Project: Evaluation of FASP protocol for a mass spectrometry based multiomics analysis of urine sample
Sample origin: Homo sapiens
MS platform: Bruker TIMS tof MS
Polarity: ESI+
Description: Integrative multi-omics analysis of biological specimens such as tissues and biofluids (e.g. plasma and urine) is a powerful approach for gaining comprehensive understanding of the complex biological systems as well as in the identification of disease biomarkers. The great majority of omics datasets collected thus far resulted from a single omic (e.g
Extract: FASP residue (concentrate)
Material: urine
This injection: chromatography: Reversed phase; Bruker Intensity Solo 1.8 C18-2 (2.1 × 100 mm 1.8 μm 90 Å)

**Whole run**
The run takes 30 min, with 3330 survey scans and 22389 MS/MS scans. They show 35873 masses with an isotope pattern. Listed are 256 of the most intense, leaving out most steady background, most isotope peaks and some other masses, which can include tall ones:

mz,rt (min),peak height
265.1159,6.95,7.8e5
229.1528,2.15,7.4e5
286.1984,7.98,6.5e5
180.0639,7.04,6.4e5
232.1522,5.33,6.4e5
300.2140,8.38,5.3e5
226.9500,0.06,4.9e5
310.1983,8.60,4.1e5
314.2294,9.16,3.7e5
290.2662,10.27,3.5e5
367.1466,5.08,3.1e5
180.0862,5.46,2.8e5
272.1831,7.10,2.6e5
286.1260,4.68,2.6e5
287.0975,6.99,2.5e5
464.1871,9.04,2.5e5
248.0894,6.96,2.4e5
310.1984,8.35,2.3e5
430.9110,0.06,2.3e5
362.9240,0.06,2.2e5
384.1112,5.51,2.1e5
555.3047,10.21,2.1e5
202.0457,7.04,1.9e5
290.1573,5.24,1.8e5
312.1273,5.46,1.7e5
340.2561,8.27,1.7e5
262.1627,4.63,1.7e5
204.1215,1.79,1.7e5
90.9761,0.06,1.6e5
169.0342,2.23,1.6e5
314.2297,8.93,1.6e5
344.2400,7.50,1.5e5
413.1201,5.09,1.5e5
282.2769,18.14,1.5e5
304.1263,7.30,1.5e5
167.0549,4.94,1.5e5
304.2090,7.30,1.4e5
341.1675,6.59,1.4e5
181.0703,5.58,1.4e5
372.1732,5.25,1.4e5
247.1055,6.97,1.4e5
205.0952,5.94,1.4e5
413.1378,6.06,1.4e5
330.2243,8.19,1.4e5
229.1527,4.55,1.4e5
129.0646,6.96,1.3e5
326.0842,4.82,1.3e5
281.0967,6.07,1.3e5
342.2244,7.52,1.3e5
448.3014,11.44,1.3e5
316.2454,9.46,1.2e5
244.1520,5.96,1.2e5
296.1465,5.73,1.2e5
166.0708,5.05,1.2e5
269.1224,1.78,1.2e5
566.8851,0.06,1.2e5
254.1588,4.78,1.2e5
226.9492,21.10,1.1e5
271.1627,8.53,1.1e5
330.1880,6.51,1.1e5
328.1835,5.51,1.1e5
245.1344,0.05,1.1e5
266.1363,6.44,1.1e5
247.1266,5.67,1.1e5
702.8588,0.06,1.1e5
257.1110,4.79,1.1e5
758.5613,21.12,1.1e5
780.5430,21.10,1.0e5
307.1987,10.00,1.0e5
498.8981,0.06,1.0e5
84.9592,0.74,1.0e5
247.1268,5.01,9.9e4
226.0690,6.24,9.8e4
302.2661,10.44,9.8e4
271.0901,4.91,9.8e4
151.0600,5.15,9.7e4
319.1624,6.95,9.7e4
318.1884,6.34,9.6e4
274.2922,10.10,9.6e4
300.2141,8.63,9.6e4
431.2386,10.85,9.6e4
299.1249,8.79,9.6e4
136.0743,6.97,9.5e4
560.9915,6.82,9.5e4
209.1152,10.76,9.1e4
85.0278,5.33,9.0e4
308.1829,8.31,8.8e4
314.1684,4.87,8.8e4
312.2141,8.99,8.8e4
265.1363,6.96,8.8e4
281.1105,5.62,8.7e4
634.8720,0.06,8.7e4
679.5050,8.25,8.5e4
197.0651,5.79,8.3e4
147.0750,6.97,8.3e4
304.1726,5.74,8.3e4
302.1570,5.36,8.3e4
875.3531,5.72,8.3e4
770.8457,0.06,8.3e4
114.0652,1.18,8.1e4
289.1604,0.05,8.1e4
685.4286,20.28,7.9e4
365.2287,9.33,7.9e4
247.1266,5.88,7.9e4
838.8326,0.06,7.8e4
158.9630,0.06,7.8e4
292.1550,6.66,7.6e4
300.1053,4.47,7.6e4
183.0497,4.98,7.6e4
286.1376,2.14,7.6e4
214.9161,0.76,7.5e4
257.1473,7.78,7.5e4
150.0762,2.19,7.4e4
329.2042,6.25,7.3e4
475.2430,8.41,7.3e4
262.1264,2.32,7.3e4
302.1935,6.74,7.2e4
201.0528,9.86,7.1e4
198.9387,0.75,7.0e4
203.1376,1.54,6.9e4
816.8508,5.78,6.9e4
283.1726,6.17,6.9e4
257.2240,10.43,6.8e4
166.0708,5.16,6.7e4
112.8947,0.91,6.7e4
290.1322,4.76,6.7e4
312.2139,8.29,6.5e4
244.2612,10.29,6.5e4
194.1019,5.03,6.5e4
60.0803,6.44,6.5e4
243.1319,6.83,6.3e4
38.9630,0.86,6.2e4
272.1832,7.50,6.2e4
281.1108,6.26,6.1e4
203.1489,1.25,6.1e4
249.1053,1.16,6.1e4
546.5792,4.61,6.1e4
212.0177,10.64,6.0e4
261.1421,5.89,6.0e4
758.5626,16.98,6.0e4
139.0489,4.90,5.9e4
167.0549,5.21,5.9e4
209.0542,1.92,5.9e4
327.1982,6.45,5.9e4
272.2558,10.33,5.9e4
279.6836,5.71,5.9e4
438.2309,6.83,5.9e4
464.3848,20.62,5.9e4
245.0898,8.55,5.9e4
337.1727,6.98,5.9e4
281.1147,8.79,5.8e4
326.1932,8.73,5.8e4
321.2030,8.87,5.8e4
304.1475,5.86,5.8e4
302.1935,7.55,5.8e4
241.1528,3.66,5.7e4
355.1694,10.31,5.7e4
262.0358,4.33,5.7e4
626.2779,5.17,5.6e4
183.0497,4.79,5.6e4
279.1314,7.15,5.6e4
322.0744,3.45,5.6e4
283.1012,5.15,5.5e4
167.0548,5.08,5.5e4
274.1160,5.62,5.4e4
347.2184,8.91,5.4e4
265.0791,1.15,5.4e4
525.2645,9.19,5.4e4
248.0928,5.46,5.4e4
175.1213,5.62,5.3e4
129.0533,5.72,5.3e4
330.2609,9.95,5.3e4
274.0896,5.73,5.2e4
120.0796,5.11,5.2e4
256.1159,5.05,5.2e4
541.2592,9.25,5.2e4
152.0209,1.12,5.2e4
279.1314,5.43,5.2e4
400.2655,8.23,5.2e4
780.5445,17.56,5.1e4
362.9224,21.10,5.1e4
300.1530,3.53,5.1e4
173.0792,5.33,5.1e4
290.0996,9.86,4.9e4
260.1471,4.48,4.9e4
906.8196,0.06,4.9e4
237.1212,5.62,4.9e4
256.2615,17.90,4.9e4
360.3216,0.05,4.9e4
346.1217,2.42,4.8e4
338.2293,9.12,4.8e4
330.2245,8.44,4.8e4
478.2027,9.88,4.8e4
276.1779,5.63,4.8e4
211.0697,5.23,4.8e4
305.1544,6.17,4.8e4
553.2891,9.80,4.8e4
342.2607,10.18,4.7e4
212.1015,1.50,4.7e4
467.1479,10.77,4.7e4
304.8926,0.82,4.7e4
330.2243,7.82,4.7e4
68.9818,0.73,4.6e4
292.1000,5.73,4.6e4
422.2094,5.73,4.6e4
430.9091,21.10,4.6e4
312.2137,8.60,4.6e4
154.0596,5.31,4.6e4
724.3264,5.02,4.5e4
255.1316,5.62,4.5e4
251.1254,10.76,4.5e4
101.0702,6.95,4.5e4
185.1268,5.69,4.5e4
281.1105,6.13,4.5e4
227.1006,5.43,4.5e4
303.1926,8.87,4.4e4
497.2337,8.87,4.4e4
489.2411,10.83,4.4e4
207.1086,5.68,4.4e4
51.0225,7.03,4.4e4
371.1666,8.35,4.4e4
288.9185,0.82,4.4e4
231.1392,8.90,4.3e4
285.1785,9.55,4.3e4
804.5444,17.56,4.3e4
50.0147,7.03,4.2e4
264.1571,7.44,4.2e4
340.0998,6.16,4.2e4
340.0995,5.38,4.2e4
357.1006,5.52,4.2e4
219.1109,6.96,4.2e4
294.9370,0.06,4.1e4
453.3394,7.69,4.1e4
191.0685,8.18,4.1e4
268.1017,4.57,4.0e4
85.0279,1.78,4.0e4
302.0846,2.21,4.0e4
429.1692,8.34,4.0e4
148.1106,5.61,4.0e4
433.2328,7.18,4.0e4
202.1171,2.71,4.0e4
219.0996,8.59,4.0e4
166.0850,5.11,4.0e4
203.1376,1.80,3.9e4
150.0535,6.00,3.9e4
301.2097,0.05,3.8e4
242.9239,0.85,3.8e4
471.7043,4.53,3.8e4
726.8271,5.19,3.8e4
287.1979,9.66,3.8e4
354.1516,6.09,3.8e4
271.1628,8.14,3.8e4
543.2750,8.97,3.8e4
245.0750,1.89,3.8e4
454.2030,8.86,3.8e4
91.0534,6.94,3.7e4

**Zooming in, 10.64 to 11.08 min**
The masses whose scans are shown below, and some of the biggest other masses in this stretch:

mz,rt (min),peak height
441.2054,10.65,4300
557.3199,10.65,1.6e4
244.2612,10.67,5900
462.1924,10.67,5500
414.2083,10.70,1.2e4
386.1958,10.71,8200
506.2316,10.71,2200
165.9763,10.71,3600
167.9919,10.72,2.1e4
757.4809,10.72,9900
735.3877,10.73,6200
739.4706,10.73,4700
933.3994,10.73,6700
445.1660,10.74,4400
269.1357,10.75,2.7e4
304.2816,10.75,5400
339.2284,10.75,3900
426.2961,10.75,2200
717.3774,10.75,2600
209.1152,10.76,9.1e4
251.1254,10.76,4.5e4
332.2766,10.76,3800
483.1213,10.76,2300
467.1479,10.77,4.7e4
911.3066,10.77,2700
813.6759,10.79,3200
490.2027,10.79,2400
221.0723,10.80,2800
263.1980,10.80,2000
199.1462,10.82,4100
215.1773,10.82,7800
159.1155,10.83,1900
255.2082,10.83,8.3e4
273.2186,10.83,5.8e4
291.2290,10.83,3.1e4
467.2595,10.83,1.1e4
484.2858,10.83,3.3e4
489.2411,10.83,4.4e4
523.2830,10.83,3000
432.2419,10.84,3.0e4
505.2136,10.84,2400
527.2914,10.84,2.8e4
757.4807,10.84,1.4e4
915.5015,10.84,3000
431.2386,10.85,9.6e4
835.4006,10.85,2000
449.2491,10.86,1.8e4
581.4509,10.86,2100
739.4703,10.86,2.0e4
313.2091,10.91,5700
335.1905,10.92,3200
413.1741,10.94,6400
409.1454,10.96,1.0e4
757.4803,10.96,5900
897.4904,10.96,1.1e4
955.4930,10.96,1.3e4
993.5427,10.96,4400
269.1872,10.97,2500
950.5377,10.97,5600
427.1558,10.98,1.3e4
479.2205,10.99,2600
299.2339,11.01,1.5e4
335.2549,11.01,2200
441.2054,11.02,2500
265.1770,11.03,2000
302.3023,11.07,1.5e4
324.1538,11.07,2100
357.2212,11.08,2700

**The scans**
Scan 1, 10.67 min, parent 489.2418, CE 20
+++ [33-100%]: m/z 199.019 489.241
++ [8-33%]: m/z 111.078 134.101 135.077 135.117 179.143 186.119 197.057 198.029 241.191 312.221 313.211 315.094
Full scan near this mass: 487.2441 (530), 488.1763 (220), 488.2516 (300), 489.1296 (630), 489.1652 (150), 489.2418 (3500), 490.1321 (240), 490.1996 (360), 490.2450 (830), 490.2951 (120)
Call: Tentative composition C25H38NaO8+.

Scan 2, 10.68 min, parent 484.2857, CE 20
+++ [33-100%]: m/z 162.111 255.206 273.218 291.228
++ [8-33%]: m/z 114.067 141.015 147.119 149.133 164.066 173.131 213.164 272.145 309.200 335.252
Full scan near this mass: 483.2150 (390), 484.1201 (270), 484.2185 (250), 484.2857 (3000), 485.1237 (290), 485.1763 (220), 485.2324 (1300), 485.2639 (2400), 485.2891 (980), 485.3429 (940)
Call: Elutes with scan 1, and the two masses fit one molecule, C25H38O8, as [M+Na]+ there and [M+NH4]+ here. That would make the ion C25H42NO8+.

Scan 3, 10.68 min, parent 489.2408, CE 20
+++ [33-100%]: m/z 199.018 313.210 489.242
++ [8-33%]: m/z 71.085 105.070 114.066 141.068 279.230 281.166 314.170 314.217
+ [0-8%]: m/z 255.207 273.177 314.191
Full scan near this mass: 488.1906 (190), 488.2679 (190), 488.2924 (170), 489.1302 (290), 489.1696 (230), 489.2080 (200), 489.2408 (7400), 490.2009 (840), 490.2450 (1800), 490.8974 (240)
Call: Tentatively Androsterone glucuronide, CC12CCC3C(CCC4CC(OC5OC(C(=O)O)C(O)C(O)C5O)CCC43C)C1CCC2=O or a related isomer (C25H38O8, [M+Na]+). Estimated probability 0.52.
Peaks: 71.085 C5H11+; 105.070 C8H9+; 141.068 C11H9+; 279.230 C18H31O2+; 313.210 C19H30NaO2+; 314.170 C16H26O6+•; 489.242 C25H38NaO8+ precursor
Candidates for C25H38O8 [M+Na]+, with the chance of each: 0.32 Androsterone glucuronide, CC12CCC3C(CCC4CC(OC5OC(C(=O)O)C(O)C(O)C5O)CCC43C)C1CCC2=O; 0.68 something else

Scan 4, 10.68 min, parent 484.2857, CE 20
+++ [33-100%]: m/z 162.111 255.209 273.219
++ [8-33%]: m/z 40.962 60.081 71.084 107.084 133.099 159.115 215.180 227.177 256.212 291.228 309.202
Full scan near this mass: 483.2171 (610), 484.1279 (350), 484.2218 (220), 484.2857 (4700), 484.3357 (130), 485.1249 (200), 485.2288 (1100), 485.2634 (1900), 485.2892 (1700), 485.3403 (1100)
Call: Appears at about the same time as scan 3, and the two masses fit one molecule, C25H38O8, as [M+Na]+ there and [M+NH4]+ here. That would make the ion C25H42NO8+.
Peaks: 107.084 C8H11+; 133.099 C10H13+; 159.115 C12H15+; 162.111 C7H16NO3+; 227.177 C17H23+; 255.209 C19H27+; 273.219 C19H29O+

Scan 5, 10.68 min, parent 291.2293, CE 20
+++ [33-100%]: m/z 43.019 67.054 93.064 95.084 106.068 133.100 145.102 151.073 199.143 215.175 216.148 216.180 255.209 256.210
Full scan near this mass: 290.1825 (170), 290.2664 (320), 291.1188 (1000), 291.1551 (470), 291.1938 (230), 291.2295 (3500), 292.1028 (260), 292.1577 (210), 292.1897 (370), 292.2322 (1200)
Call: The ion is C19H31O2+. Some main peaks are unassigned, so the spectrum may be mixed.

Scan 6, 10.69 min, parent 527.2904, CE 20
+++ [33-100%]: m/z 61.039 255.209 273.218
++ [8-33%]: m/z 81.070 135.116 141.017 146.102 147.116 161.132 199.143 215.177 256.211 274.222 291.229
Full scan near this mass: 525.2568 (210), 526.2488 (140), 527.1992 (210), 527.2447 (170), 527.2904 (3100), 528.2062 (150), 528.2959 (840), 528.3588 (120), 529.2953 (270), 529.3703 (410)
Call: By mass alone: 161.132 C12H17+, 147.116 C11H15+.

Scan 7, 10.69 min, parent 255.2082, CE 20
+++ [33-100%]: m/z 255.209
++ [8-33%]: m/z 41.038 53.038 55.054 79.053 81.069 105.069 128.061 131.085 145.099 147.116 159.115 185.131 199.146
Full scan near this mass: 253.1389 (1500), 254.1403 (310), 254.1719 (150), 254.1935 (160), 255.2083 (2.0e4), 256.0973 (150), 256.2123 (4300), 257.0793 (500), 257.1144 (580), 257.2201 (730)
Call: Comes out with scan 3, which has this ion among its fragments, so it may be a piece broken off in the ion source. Without that clue: The ion is C19H27+. Estimated probability 0.92.
Peaks: 41.038 C3H5+; 53.038 C4H5+; 55.054 C4H7+; 79.053 C6H7+; 81.069 C6H9+; 105.069 C8H9+; 128.061 C10H8+•; 131.085 C10H11+; 145.099 C11H13+; 147.116 C11H15+; 159.115 C12H15+ loss of C7H12; 185.131 C14H17+ loss of C5H10; 199.146 C15H19+ loss of C4H8; 255.209 C19H27+ precursor

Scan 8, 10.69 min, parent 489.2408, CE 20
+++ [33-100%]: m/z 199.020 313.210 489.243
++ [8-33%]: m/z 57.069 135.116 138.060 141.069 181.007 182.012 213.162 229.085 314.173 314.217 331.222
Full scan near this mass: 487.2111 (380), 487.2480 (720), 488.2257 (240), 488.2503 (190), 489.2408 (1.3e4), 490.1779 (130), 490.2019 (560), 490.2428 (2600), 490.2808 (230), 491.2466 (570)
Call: Tentative composition C25H38NaO8+.

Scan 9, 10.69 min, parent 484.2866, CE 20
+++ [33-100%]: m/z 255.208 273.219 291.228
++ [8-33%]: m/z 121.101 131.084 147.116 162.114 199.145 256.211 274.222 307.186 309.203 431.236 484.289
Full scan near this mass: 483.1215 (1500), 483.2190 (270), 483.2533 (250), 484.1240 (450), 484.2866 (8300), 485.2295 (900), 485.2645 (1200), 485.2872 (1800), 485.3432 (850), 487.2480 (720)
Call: Elutes with scan 3, and the two masses fit one molecule, C25H38O8, as [M+Na]+ there and [M+NH4]+ here. Tentatively Androsterone glucuronide, CC12CCC3C(CCC4CC(OC5OC(C(=O)O)C(O)C(O)C5O)CCC43C)C1CCC2=O or a related isomer (C25H38O8, [M+NH4]+). Estimated probability 0.69. Class: Steroids and steroid derivatives.
Peaks: 121.101 C9H13+; 131.084 C10H11+; 147.116 C11H15+; 255.208 C19H27+; 273.219 C19H29O+; 309.203 C18H29O4+; 484.289 C25H42NO8+ precursor

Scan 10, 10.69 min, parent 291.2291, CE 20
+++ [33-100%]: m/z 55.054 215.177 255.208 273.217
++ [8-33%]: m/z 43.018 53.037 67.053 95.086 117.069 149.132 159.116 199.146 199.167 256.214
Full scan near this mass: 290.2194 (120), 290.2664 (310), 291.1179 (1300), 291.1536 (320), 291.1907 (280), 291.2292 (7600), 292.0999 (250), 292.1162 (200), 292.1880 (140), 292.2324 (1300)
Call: The ion is C19H31O2+. Estimated probability 1.00.
Peaks: 43.018 C2H3O+; 53.037 C4H5+; 55.054 C4H7+; 67.053 C5H7+; 117.069 C9H9+; 149.132 C11H17+; 159.116 C12H15+; 199.167 C12H23O2+ loss of C7H8; 215.177 C16H23+ loss of C3H8O2; 255.208 C19H27+ loss of 2 H2O
Candidates for C19H30O2 [M+H]+, with the chance of each: 0.24 androst-5-en-3beta,17beta-diol, CC12CCC(O)CC1=CCC1C2CCC2(C)C(O)CCC12; 0.07 Androsterone, CC12CCC3C(CCC4CC(O)CCC43C)C1CCC2=O; 0.06 3-Hydroxyandrostan-16-one, CC12CCC3C(CCC4CC(O)CCC43C)C1CC(=O)C2; 0.63 something else

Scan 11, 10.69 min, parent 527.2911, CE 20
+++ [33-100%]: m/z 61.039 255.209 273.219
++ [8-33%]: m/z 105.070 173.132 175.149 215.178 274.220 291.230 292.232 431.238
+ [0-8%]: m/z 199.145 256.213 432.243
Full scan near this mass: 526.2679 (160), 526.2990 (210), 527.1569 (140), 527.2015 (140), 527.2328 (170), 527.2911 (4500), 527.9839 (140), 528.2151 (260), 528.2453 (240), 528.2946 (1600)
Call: By mass alone: 173.132 C13H17+, 105.070 C8H9+.

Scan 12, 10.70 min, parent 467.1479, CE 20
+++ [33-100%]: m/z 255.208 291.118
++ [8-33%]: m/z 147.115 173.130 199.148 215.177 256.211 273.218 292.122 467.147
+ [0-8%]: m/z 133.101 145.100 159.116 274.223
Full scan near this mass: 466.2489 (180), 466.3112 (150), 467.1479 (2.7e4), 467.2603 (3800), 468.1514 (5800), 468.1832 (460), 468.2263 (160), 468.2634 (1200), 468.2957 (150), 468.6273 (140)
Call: Ion C20H28NaO11+, likely [M+Na]+ of C20H28O11; structure open.

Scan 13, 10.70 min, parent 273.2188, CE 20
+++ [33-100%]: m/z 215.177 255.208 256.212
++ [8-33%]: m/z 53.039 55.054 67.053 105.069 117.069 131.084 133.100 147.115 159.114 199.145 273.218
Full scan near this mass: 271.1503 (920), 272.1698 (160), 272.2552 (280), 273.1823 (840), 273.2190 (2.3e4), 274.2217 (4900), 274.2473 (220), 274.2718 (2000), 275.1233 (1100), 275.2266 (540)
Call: Comes out with scan 5, and together they fit one molecule, C19H30O2, as [M+H]+ there and [M+H-H2O]+ here. So this ion is probably C19H29O+.
Peaks: 53.039 C4H5+; 55.054 C4H7+; 67.053 C5H7+; 105.069 C8H9+; 117.069 C9H9+; 131.084 C10H11+; 133.100 C10H13+; 215.177 C16H23+ loss of C3H6O; 255.208 C19H27+ loss of H2O; 273.218 C19H29O+ precursor

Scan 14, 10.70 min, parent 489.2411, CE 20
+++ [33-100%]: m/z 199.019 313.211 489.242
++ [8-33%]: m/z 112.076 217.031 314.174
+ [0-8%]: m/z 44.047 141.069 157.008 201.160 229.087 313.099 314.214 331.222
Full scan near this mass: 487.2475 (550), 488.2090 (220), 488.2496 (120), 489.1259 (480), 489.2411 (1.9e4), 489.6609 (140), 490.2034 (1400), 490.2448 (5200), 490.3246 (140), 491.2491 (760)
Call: Tentatively Androsterone glucuronide, CC12CCC3C(CCC4CC(OC5OC(C(=O)O)C(O)C(O)C5O)CCC43C)C1CCC2=O or a related isomer (C25H38O8, [M+Na]+). Estimated probability 0.53. Class: Steroids and steroid derivatives.
Peaks: 141.069 C11H9+; 199.019 C6H8NaO6+; 217.031 C6H10NaO7+; 313.211 C19H30NaO2+; 331.222 C19H32NaO3+; 489.242 C25H38NaO8+ precursor

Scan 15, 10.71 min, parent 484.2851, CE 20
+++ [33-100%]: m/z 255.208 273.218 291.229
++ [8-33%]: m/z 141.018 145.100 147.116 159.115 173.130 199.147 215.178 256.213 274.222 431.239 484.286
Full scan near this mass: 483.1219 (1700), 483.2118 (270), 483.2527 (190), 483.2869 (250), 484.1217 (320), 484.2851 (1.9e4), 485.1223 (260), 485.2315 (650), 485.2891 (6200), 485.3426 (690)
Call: Appears at about the same time as scan 3, and together they fit one molecule, C25H38O8, as [M+Na]+ there and [M+NH4]+ here. That would make the ion C25H42NO8+.
Peaks: 141.018 C6H5O4+; 145.100 C11H13+; 147.116 C11H15+; 173.130 C13H17+; 199.147 C15H19+; 215.178 C16H23+; 255.208 C19H27+; 291.229 C19H31O2+; 431.239 C25H35O6+ loss of 2 H2O + NH3; 484.286 C25H42NO8+ precursor

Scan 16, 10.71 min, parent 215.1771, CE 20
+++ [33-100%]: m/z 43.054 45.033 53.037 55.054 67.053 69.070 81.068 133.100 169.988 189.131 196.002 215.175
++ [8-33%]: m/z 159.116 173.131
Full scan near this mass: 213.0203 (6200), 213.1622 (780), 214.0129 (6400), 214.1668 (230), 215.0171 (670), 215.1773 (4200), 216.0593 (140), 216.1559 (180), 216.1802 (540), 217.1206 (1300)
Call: Comes out with scan 12, whose fragments include this mass, so it may be a piece formed before the scan. Going by this scan only: Mass differences fit C3H6 to 173.131, C4H8 to 159.116. By mass alone: 173.131 C13H17+, 159.116 C12H15+, 133.100 C10H13+, 69.070 C5H9+, 67.053 C5H7+, 55.054 C4H7+, 43.054 C3H7+.

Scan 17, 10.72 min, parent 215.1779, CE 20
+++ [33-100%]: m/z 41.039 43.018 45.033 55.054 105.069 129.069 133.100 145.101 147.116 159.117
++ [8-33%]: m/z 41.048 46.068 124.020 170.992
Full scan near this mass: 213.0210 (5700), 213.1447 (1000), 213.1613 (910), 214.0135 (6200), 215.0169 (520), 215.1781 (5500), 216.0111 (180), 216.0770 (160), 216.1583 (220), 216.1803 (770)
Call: Appears at about the same time as scan 12, which has this ion among its fragments, so it may be a piece formed before the scan. Without that clue: Tentative composition C16H23+. Possibly formed in the source.

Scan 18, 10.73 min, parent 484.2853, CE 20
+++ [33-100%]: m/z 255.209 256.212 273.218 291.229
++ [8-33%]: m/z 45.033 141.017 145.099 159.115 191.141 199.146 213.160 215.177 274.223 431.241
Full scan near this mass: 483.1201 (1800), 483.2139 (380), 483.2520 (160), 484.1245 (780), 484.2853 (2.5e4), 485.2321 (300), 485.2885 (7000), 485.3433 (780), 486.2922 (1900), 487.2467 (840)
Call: Appears at about the same time as scan 3, and the two masses fit one molecule, C25H38O8, as [M+Na]+ there and [M+NH4]+ here. Likely Androsterone glucuronide, CC12CCC3C(CCC4CC(OC5OC(C(=O)O)C(O)C(O)C5O)CCC43C)C1CCC2=O or a close isomer (C25H38O8, [M+NH4]+). Estimated probability 0.73. Class: Steroids and steroid derivatives.
Peaks: 45.033 C2H5O+; 141.017 C6H5O4+; 191.141 C13H19O+; 199.146 C15H19+; 215.177 C16H23+; 255.209 C19H27+; 273.218 C19H29O+; 291.229 C19H31O2+; 431.241 C25H35O6+ loss of 2 H2O + NH3

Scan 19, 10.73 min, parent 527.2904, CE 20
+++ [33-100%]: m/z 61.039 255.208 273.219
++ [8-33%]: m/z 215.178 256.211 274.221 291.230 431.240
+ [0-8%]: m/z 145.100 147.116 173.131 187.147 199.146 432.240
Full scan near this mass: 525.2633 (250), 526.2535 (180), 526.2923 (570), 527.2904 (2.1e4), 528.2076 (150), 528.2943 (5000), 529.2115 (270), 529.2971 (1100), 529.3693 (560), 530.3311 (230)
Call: By mass alone: 173.131 C13H17+, 147.116 C11H15+, 145.100 C11H13+.

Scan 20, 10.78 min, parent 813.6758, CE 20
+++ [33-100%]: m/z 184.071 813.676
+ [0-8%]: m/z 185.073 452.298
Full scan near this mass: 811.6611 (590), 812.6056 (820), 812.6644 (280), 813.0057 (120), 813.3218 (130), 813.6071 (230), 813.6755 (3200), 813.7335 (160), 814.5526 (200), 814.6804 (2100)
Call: SM 42:2;O2, C47H93N2O6P, [M+H]+; sphingomyelin by its class-specific fragments.
Peaks: 184.071 C5H15NO4P+; 813.676 C47H94N2O6P+ precursor

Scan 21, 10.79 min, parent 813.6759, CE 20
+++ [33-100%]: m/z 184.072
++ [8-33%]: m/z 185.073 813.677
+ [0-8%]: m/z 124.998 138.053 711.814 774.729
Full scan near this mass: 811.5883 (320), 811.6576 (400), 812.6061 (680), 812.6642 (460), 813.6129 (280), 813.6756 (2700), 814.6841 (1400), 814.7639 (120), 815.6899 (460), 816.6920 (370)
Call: [M+H]+ of SM 42:2;O2, C47H93N2O6P (rule-based lipid annotation).
Peaks: 124.998 C4HN2O3+; 184.072 C5H15NO4P+; 813.677 C47H94N2O6P+ precursor

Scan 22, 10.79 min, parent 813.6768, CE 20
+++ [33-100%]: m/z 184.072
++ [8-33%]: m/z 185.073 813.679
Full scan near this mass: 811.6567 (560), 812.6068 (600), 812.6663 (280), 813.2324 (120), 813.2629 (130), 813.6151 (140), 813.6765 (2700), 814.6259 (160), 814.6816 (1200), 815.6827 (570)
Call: Level 3: SM 42:2;O2 | C47H93N2O6P | [M+H]+.
Peaks: 184.072 C5H15NO4P+; 813.679 C47H94N2O6P+ precursor

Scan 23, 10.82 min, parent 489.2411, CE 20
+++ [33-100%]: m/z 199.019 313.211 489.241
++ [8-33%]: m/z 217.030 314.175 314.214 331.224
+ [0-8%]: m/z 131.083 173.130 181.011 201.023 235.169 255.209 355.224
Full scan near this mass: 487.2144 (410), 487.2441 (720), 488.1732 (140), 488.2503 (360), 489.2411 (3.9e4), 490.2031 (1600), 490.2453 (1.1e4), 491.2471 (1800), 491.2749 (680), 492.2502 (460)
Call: Elutes with scan 18, and together they fit one molecule, C25H38O8, as [M+NH4]+ there and [M+Na]+ here. Likely Androsterone glucuronide, CC12CCC3C(CCC4CC(OC5OC(C(=O)O)C(O)C(O)C5O)CCC43C)C1CCC2=O or a close isomer (C25H38O8, [M+Na]+). Estimated probability 0.85. Class: Steroids and steroid derivatives.
Peaks: 199.019 C6H8NaO6+; 217.030 C6H10NaO7+; 255.209 C19H27+; 313.211 C19H30NaO2+; 331.224 C21H31O3+; 355.224 C23H31O3+; 489.241 C25H38NaO8+ precursor

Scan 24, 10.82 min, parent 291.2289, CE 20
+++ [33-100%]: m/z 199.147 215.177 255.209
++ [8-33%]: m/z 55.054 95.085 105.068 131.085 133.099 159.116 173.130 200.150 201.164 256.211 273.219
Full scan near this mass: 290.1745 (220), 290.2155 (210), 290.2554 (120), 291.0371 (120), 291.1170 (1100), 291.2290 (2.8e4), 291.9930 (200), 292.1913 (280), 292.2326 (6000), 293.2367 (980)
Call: Elutes with scan 18, which has this ion among its fragments, so it may be a piece formed before the scan. Without that clue: The ion is C19H31O2+. Estimated probability 1.00. Class: Steroids and steroid derivatives. Possibly formed in the source.
Peaks: 55.054 C4H7+; 95.085 C7H11+; 131.085 C10H11+; 159.116 C12H15+; 215.177 C16H23+ loss of C3H8O2; 255.209 C19H27+ loss of 2 H2O; 273.219 C19H29O+ loss of H2O

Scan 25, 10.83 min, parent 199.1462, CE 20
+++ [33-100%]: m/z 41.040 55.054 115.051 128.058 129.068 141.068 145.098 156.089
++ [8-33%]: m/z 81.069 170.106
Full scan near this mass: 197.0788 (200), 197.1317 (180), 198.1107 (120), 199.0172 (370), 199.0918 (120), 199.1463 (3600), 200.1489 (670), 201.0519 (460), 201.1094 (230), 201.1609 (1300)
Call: Comes out with scan 18, whose fragments include this mass, so it may be a piece broken off in the ion source. Without that clue: Tentative composition C15H19+. Some main peaks are unassigned, so the spectrum may be mixed.

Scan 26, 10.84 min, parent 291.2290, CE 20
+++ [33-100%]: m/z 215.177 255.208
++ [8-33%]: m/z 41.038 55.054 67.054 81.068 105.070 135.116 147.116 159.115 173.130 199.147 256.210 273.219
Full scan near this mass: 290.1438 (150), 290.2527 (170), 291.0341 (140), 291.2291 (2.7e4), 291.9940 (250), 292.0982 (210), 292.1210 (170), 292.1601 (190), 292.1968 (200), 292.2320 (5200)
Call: Appears at about the same time as scan 18, whose fragments include this mass, so it may be a piece formed before the scan. Going by this scan only: The ion is C19H31O2+. Estimated probability 1.00. Class: Steroids and steroid derivatives. Possibly formed in the source.
Peaks: 41.038 C3H5+; 55.054 C4H7+; 67.054 C5H7+; 81.068 C6H9+; 105.070 C8H9+; 135.116 C10H15+; 147.116 C11H15+; 159.115 C12H15+; 173.130 C13H17+; 215.177 C16H23+ loss of C3H8O2; 255.208 C19H27+ loss of 2 H2O; 273.219 C19H29O+ loss of H2O

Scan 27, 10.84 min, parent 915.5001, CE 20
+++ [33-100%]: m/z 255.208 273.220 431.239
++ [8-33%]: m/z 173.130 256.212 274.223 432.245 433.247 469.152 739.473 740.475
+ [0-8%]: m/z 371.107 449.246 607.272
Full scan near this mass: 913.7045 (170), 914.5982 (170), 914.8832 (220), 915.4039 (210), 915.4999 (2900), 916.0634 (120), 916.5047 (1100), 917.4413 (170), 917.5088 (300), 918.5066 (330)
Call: Mass differences fit C6H8O6 to 739.473.

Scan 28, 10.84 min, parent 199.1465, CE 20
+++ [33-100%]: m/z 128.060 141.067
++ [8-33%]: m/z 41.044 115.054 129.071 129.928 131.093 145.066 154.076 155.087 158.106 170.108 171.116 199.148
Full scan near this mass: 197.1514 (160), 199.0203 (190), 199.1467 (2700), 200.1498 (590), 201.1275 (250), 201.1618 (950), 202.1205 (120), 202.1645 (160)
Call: Appears at about the same time as scan 18, which has this ion among its fragments, so it may be a piece formed before the scan. From this scan alone: Tentative composition C15H19+. A better scan would help confirm this. Some main peaks are unassigned, so the spectrum may be mixed.

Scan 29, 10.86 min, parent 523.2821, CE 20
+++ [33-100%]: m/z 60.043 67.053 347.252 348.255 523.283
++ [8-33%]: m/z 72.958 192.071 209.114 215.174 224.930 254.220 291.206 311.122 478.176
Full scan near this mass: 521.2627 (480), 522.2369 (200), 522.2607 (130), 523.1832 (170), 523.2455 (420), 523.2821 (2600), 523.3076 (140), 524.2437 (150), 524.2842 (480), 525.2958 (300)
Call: Tentative composition C26H44NaO9+. A better scan would help confirm this.

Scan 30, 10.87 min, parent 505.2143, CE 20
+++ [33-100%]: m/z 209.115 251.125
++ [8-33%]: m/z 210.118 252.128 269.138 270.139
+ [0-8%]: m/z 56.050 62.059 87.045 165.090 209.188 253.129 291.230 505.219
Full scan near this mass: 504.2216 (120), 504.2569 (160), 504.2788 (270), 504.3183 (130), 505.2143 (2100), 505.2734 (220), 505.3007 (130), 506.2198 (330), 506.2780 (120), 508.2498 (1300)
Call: Appears at about the same time as scan 18, and the two masses fit one molecule, C25H38O8, as [M+NH4]+ there and [M+K]+ here. That would make the ion C25H38KO8+.

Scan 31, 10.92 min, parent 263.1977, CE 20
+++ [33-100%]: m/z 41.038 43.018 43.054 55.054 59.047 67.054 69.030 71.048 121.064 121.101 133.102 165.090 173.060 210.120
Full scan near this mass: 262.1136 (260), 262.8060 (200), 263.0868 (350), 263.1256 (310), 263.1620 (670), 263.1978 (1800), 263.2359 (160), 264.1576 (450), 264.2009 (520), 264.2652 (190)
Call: Tentative composition C17H27O2+. The spectrum may be mixed.

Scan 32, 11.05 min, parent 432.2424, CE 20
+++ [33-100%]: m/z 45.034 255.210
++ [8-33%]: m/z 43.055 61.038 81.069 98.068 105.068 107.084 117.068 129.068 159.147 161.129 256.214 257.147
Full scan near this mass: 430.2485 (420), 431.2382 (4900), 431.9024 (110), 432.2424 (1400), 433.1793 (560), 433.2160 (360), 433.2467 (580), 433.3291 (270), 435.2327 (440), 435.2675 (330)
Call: Tentative composition C25H35O6+. Estimated probability 0.88. Class: Steroids and steroid derivatives. What was isolated is the M+1 isotope of that ion.

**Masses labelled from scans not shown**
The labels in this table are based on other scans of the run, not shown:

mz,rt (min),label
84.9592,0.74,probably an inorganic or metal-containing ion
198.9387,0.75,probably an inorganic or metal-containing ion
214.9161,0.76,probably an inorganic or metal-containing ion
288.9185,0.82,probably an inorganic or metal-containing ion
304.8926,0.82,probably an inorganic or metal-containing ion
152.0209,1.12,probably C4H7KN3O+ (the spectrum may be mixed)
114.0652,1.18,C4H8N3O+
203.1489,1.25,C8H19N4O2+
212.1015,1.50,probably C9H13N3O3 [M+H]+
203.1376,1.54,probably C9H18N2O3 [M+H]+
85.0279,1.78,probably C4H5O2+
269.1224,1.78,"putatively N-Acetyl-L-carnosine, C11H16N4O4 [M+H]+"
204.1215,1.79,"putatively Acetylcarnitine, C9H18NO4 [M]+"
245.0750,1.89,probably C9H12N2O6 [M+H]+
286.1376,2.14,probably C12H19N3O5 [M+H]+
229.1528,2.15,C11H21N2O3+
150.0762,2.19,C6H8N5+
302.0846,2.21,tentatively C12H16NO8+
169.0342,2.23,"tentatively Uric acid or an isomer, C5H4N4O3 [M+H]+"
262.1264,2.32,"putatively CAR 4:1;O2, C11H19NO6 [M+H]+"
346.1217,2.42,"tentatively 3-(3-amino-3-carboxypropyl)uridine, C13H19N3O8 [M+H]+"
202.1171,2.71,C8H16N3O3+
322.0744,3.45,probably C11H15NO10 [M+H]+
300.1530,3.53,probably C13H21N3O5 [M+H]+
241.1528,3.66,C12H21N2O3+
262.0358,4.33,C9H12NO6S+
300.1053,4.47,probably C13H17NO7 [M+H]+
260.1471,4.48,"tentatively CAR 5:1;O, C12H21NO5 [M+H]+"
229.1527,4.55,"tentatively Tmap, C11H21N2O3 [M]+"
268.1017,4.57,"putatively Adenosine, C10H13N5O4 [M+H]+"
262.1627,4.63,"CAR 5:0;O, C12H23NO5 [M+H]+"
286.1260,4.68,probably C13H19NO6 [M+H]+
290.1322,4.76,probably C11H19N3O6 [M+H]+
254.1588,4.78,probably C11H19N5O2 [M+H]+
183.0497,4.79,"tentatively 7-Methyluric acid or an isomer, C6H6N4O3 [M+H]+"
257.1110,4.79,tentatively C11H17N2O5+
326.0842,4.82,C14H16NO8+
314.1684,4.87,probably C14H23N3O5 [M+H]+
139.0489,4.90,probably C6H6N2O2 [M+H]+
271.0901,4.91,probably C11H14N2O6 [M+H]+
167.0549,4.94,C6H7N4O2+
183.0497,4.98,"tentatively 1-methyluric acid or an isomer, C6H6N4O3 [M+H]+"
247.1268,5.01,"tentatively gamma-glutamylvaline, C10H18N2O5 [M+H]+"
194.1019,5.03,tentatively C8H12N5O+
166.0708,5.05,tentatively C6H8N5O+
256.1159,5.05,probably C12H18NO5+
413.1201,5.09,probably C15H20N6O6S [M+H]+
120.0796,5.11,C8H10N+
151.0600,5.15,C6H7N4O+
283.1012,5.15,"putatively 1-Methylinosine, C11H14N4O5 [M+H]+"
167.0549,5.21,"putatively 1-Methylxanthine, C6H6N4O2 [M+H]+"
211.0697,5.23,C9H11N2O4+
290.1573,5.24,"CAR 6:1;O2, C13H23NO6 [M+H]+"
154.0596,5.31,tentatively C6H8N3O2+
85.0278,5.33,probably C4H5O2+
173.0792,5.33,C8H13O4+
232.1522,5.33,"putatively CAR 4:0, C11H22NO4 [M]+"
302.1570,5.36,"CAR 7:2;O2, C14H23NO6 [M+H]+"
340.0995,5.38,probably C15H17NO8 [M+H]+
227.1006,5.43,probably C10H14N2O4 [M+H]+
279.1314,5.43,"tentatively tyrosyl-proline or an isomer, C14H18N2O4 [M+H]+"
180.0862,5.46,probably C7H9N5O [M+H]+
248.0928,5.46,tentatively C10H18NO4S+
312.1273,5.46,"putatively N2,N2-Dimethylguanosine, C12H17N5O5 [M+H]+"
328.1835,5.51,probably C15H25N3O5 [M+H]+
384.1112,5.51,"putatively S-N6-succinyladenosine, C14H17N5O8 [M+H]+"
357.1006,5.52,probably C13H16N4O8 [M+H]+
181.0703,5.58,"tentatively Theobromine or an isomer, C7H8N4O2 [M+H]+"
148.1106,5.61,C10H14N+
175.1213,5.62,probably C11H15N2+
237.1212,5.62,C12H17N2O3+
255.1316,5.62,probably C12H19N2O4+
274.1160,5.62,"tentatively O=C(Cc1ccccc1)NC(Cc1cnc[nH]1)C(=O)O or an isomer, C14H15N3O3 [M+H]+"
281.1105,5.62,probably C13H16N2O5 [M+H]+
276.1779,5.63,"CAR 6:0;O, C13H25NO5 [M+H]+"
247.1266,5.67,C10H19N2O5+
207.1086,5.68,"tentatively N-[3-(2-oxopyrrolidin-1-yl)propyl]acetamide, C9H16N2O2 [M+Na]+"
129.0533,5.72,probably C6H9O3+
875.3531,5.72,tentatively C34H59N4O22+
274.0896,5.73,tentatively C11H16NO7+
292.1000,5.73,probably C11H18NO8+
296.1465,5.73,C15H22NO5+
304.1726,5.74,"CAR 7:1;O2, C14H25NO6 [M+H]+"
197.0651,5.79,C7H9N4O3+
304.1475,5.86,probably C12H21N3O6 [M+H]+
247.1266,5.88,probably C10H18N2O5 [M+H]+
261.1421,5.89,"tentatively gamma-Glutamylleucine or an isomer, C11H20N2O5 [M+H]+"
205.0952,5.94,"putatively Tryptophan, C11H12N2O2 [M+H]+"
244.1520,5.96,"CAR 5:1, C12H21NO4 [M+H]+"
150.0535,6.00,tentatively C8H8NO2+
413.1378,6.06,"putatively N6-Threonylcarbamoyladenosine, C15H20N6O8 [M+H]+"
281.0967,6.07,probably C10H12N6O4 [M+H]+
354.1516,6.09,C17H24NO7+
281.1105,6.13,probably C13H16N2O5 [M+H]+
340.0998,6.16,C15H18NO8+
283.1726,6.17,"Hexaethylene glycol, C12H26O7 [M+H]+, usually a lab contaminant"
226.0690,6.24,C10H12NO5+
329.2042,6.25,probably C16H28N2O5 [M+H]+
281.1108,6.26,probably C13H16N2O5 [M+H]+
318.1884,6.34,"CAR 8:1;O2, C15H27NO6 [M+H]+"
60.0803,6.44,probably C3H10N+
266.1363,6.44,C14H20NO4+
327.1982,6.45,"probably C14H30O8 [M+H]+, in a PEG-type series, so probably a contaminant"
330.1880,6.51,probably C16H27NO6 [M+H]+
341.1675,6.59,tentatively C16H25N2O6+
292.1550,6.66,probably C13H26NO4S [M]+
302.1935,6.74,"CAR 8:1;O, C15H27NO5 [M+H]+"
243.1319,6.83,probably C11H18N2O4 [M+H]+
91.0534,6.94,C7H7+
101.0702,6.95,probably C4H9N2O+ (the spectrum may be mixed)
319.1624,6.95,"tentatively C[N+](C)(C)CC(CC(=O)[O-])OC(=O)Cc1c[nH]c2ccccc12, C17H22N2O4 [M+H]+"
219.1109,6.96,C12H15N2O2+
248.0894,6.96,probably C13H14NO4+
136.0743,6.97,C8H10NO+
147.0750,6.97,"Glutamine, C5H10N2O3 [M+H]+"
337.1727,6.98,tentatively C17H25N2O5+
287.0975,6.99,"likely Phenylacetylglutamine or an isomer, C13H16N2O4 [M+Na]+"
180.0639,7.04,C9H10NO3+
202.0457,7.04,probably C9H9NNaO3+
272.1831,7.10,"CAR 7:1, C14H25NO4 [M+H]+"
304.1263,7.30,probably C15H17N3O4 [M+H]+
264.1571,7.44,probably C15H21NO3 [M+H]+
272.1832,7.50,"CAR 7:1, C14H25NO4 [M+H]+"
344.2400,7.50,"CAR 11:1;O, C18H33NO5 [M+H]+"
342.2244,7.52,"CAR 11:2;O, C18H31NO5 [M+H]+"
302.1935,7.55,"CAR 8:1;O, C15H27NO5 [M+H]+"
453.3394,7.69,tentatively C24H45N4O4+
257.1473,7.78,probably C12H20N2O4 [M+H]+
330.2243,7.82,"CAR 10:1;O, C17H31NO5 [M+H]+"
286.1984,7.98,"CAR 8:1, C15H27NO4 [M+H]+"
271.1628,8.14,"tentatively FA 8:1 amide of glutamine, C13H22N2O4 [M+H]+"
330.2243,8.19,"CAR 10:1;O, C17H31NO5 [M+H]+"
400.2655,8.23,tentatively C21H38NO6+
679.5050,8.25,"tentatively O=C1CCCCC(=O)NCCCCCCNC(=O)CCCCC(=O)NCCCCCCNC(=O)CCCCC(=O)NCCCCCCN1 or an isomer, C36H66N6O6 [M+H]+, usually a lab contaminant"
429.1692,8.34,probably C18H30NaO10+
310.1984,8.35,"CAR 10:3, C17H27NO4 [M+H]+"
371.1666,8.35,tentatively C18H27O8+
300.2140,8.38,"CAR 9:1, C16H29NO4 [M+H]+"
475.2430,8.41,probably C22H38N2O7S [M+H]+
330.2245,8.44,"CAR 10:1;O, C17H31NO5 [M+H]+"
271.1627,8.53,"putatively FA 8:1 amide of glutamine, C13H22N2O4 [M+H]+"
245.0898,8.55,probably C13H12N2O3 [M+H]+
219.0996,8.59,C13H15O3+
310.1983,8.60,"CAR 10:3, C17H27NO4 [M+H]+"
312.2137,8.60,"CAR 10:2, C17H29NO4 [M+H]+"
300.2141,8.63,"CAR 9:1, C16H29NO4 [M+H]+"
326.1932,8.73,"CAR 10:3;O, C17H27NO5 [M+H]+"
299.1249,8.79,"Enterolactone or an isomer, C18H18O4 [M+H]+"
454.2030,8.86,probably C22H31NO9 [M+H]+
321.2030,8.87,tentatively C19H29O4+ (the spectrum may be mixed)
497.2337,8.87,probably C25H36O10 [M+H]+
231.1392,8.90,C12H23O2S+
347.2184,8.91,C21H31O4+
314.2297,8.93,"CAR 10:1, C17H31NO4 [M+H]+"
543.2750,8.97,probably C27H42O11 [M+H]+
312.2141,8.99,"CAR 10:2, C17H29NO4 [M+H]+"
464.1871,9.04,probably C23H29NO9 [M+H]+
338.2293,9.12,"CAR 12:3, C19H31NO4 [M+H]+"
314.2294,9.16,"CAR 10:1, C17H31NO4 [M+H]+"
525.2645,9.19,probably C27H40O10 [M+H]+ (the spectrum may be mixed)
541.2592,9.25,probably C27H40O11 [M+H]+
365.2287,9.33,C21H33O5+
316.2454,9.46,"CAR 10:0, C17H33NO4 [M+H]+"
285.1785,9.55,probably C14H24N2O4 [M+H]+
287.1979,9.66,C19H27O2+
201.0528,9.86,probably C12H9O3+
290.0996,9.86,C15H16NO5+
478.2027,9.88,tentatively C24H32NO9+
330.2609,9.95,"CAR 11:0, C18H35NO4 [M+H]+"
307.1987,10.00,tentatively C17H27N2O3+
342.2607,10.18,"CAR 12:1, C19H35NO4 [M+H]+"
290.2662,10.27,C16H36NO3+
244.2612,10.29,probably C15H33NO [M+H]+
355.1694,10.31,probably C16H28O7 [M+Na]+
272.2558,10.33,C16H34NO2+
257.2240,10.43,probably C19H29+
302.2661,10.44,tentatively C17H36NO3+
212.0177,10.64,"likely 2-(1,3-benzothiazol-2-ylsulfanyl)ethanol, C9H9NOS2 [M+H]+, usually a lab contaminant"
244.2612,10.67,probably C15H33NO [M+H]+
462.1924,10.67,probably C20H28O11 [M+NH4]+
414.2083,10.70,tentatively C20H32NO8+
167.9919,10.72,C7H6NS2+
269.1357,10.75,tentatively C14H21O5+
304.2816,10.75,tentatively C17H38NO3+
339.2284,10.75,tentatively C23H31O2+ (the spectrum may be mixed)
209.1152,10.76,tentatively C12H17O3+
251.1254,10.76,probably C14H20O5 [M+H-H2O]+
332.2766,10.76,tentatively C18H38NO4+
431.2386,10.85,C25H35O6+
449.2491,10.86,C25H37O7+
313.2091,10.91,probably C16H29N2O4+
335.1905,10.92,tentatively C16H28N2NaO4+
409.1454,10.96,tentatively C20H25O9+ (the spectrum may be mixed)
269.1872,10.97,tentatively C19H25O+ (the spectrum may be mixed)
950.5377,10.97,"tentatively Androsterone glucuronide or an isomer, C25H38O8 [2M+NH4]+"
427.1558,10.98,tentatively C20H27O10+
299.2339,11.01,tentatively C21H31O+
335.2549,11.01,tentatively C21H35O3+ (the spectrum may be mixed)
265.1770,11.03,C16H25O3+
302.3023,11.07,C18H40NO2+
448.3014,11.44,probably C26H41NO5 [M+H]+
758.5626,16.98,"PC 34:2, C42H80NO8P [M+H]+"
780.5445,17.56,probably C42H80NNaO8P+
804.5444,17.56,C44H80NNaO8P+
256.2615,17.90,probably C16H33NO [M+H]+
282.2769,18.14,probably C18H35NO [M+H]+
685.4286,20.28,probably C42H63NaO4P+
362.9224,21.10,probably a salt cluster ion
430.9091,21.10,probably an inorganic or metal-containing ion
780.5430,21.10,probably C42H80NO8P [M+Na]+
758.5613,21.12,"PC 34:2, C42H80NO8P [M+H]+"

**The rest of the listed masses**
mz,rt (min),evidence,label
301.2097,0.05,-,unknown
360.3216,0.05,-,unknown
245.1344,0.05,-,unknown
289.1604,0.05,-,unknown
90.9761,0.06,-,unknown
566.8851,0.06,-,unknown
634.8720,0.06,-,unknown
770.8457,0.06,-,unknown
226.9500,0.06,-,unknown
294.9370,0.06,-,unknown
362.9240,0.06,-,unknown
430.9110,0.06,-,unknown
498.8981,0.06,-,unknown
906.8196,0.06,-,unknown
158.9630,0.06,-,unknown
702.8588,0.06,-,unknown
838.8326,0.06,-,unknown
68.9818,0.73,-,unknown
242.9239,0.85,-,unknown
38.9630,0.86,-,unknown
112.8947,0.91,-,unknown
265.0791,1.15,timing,probably [2M+K]+ of the molecule that gives 114.0652 (C4H7N3O)
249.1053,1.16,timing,probably [2M+Na]+ of the molecule that gives 114.0652 (C4H7N3O)
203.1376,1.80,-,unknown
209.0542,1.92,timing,probably [M+H-2H2O]+ of the molecule that gives 245.0750 (C9H12N2O6)
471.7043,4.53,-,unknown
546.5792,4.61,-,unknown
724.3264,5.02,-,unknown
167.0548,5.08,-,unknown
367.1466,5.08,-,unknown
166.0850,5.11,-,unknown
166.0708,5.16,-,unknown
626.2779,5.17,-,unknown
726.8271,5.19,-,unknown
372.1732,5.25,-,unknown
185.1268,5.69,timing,probably [M+H]+ of the molecule that gives 207.1086 (tentatively N-[3-(2-oxopyrrolidin-1-yl)propyl]acetamide)
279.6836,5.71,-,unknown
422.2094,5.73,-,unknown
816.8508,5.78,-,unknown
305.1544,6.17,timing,"probably [M+Na]+ of the molecule that gives 283.1726 (Hexaethylene glycol), usually a lab contaminant"
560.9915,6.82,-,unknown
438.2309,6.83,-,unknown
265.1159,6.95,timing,probably [M+H]+ of the molecule that gives 287.0975 (likely Phenylacetylglutamine or an isomer)
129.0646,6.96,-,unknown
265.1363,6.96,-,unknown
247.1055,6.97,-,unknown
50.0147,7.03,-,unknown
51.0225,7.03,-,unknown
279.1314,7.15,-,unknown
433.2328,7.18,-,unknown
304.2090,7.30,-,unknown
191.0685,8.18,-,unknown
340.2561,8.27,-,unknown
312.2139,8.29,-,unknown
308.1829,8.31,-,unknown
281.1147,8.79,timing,probably [M+H-H2O]+ of the molecule that gives 299.1249 (Enterolactone or an isomer)
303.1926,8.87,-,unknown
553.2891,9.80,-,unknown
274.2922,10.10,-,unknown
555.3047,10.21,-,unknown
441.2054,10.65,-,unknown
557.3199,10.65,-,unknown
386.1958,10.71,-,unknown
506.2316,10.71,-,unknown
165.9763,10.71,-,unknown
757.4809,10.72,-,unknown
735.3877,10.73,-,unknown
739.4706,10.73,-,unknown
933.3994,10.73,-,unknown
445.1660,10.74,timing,probably [M+H]+ of the molecule that gives 467.1479 (C20H28O11)
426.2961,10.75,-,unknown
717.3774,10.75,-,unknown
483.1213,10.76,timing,probably [M+K]+ of the molecule that gives 467.1479 (C20H28O11)
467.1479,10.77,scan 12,probably C20H28O11 [M+Na]+
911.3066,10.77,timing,probably [2M+Na]+ of the molecule that gives 467.1479 (C20H28O11)
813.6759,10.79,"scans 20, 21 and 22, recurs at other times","SM 42:2;O2, C47H93N2O6P [M+H]+ (perhaps background, or a peak's tail)"
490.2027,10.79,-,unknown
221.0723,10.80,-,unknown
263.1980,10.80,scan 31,tentatively C17H27O2+ (the spectrum may be mixed)
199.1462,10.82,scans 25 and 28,tentatively C15H19+ (the spectrum may be mixed)
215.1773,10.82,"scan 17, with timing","C16H23+, probably an in-source fragment of the molecule that gives 467.1479 (C20H28O11)"
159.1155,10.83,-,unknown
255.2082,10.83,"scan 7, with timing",probably [M+H-2H2O]+ of the molecule that gives 291.2290 (C19H30O2)
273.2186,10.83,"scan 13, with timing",probably [M+H-H2O]+ of the molecule that gives 291.2290 (C19H30O2)
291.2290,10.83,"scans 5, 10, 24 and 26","probably C19H31O2+ (the spectrum may be mixed), which with 273.2186, 255.2082 and 581.4509 fits [M+H]+ of C19H30O2"
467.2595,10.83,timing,probably [M+H]+ of the molecule that gives 489.2411 (likely Androsterone glucuronide or an isomer)
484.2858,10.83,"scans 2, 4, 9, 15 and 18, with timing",probably [M+NH4]+ of the molecule that gives 489.2411 (likely Androsterone glucuronide or an isomer)
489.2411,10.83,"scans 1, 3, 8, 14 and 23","likely Androsterone glucuronide or an isomer, C25H38O8 [M+Na]+"
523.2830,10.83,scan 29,tentatively C26H44NaO9+
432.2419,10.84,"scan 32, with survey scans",probably an isotope peak of 431.2386
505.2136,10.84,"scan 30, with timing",probably [M+K]+ of the molecule that gives 489.2411 (likely Androsterone glucuronide or an isomer)
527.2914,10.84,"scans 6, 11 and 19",unknown
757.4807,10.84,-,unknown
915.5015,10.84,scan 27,unknown
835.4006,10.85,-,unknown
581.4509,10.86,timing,probably [2M+H]+ of the molecule that gives 291.2290 (C19H30O2)
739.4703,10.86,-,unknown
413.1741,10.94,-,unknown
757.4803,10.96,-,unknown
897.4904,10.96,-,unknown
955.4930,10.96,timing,probably [2M+Na]+ of the molecule that gives 950.5377 (tentatively Androsterone glucuronide or an isomer)
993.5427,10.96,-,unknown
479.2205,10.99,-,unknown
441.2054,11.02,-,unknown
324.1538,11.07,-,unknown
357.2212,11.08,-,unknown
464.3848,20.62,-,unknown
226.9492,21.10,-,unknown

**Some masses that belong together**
- At 1.18 min, 3 masses probably come from one molecule, C4H7N3O: 114.0652 [M+H]+, 249.1053 [2M+Na]+ and 265.0791 [2M+K]+.
- At 1.89 min, 2 masses probably come from one molecule, C9H12N2O6: 245.0750 [M+H]+ and 209.0542 [M+H-2H2O]+.
- At 5.68 min, 2 masses probably come from one molecule, tentatively N-[3-(2-oxopyrrolidin-1-yl)propyl]acetamide (C9H16N2O2): 207.1086 [M+Na]+ and 185.1268 [M+H]+.
- At 6.17 min, 2 masses probably come from one molecule, Hexaethylene glycol (C12H26O7), usually a lab contaminant: 283.1726 [M+H]+ and 305.1544 [M+Na]+.
- At 6.99 min, 2 masses probably come from one molecule, likely Phenylacetylglutamine or an isomer (C13H16N2O4): 287.0975 [M+Na]+ and 265.1159 [M+H]+.
- At 8.79 min, 2 masses probably come from one molecule, Enterolactone or an isomer (C18H18O4): 299.1249 [M+H]+ and 281.1147 [M+H-H2O]+.
- At 10.77 min, 5 masses probably come from one molecule, C20H28O11: 467.1479 [M+Na]+, 445.1660 [M+H]+, 483.1213 [M+K]+, 911.3066 [2M+Na]+ and 215.1773 fragment.
- At 10.83 min, 4 masses probably come from one molecule, likely Androsterone glucuronide or an isomer (C25H38O8): 489.2411 [M+Na]+, 467.2595 [M+H]+, 484.2858 [M+NH4]+ and 505.2136 [M+K]+.
- At 10.83 min, 4 masses probably come from one molecule, C19H30O2: 291.2290 [M+H]+, 273.2186 [M+H-H2O]+, 255.2082 [M+H-2H2O]+ and 581.4509 [2M+H]+.
- At 10.97 min, 2 masses probably come from one molecule, tentatively Androsterone glucuronide or an isomer (C25H38O8): 950.5377 [2M+NH4]+ and 955.4930 [2M+Na]+.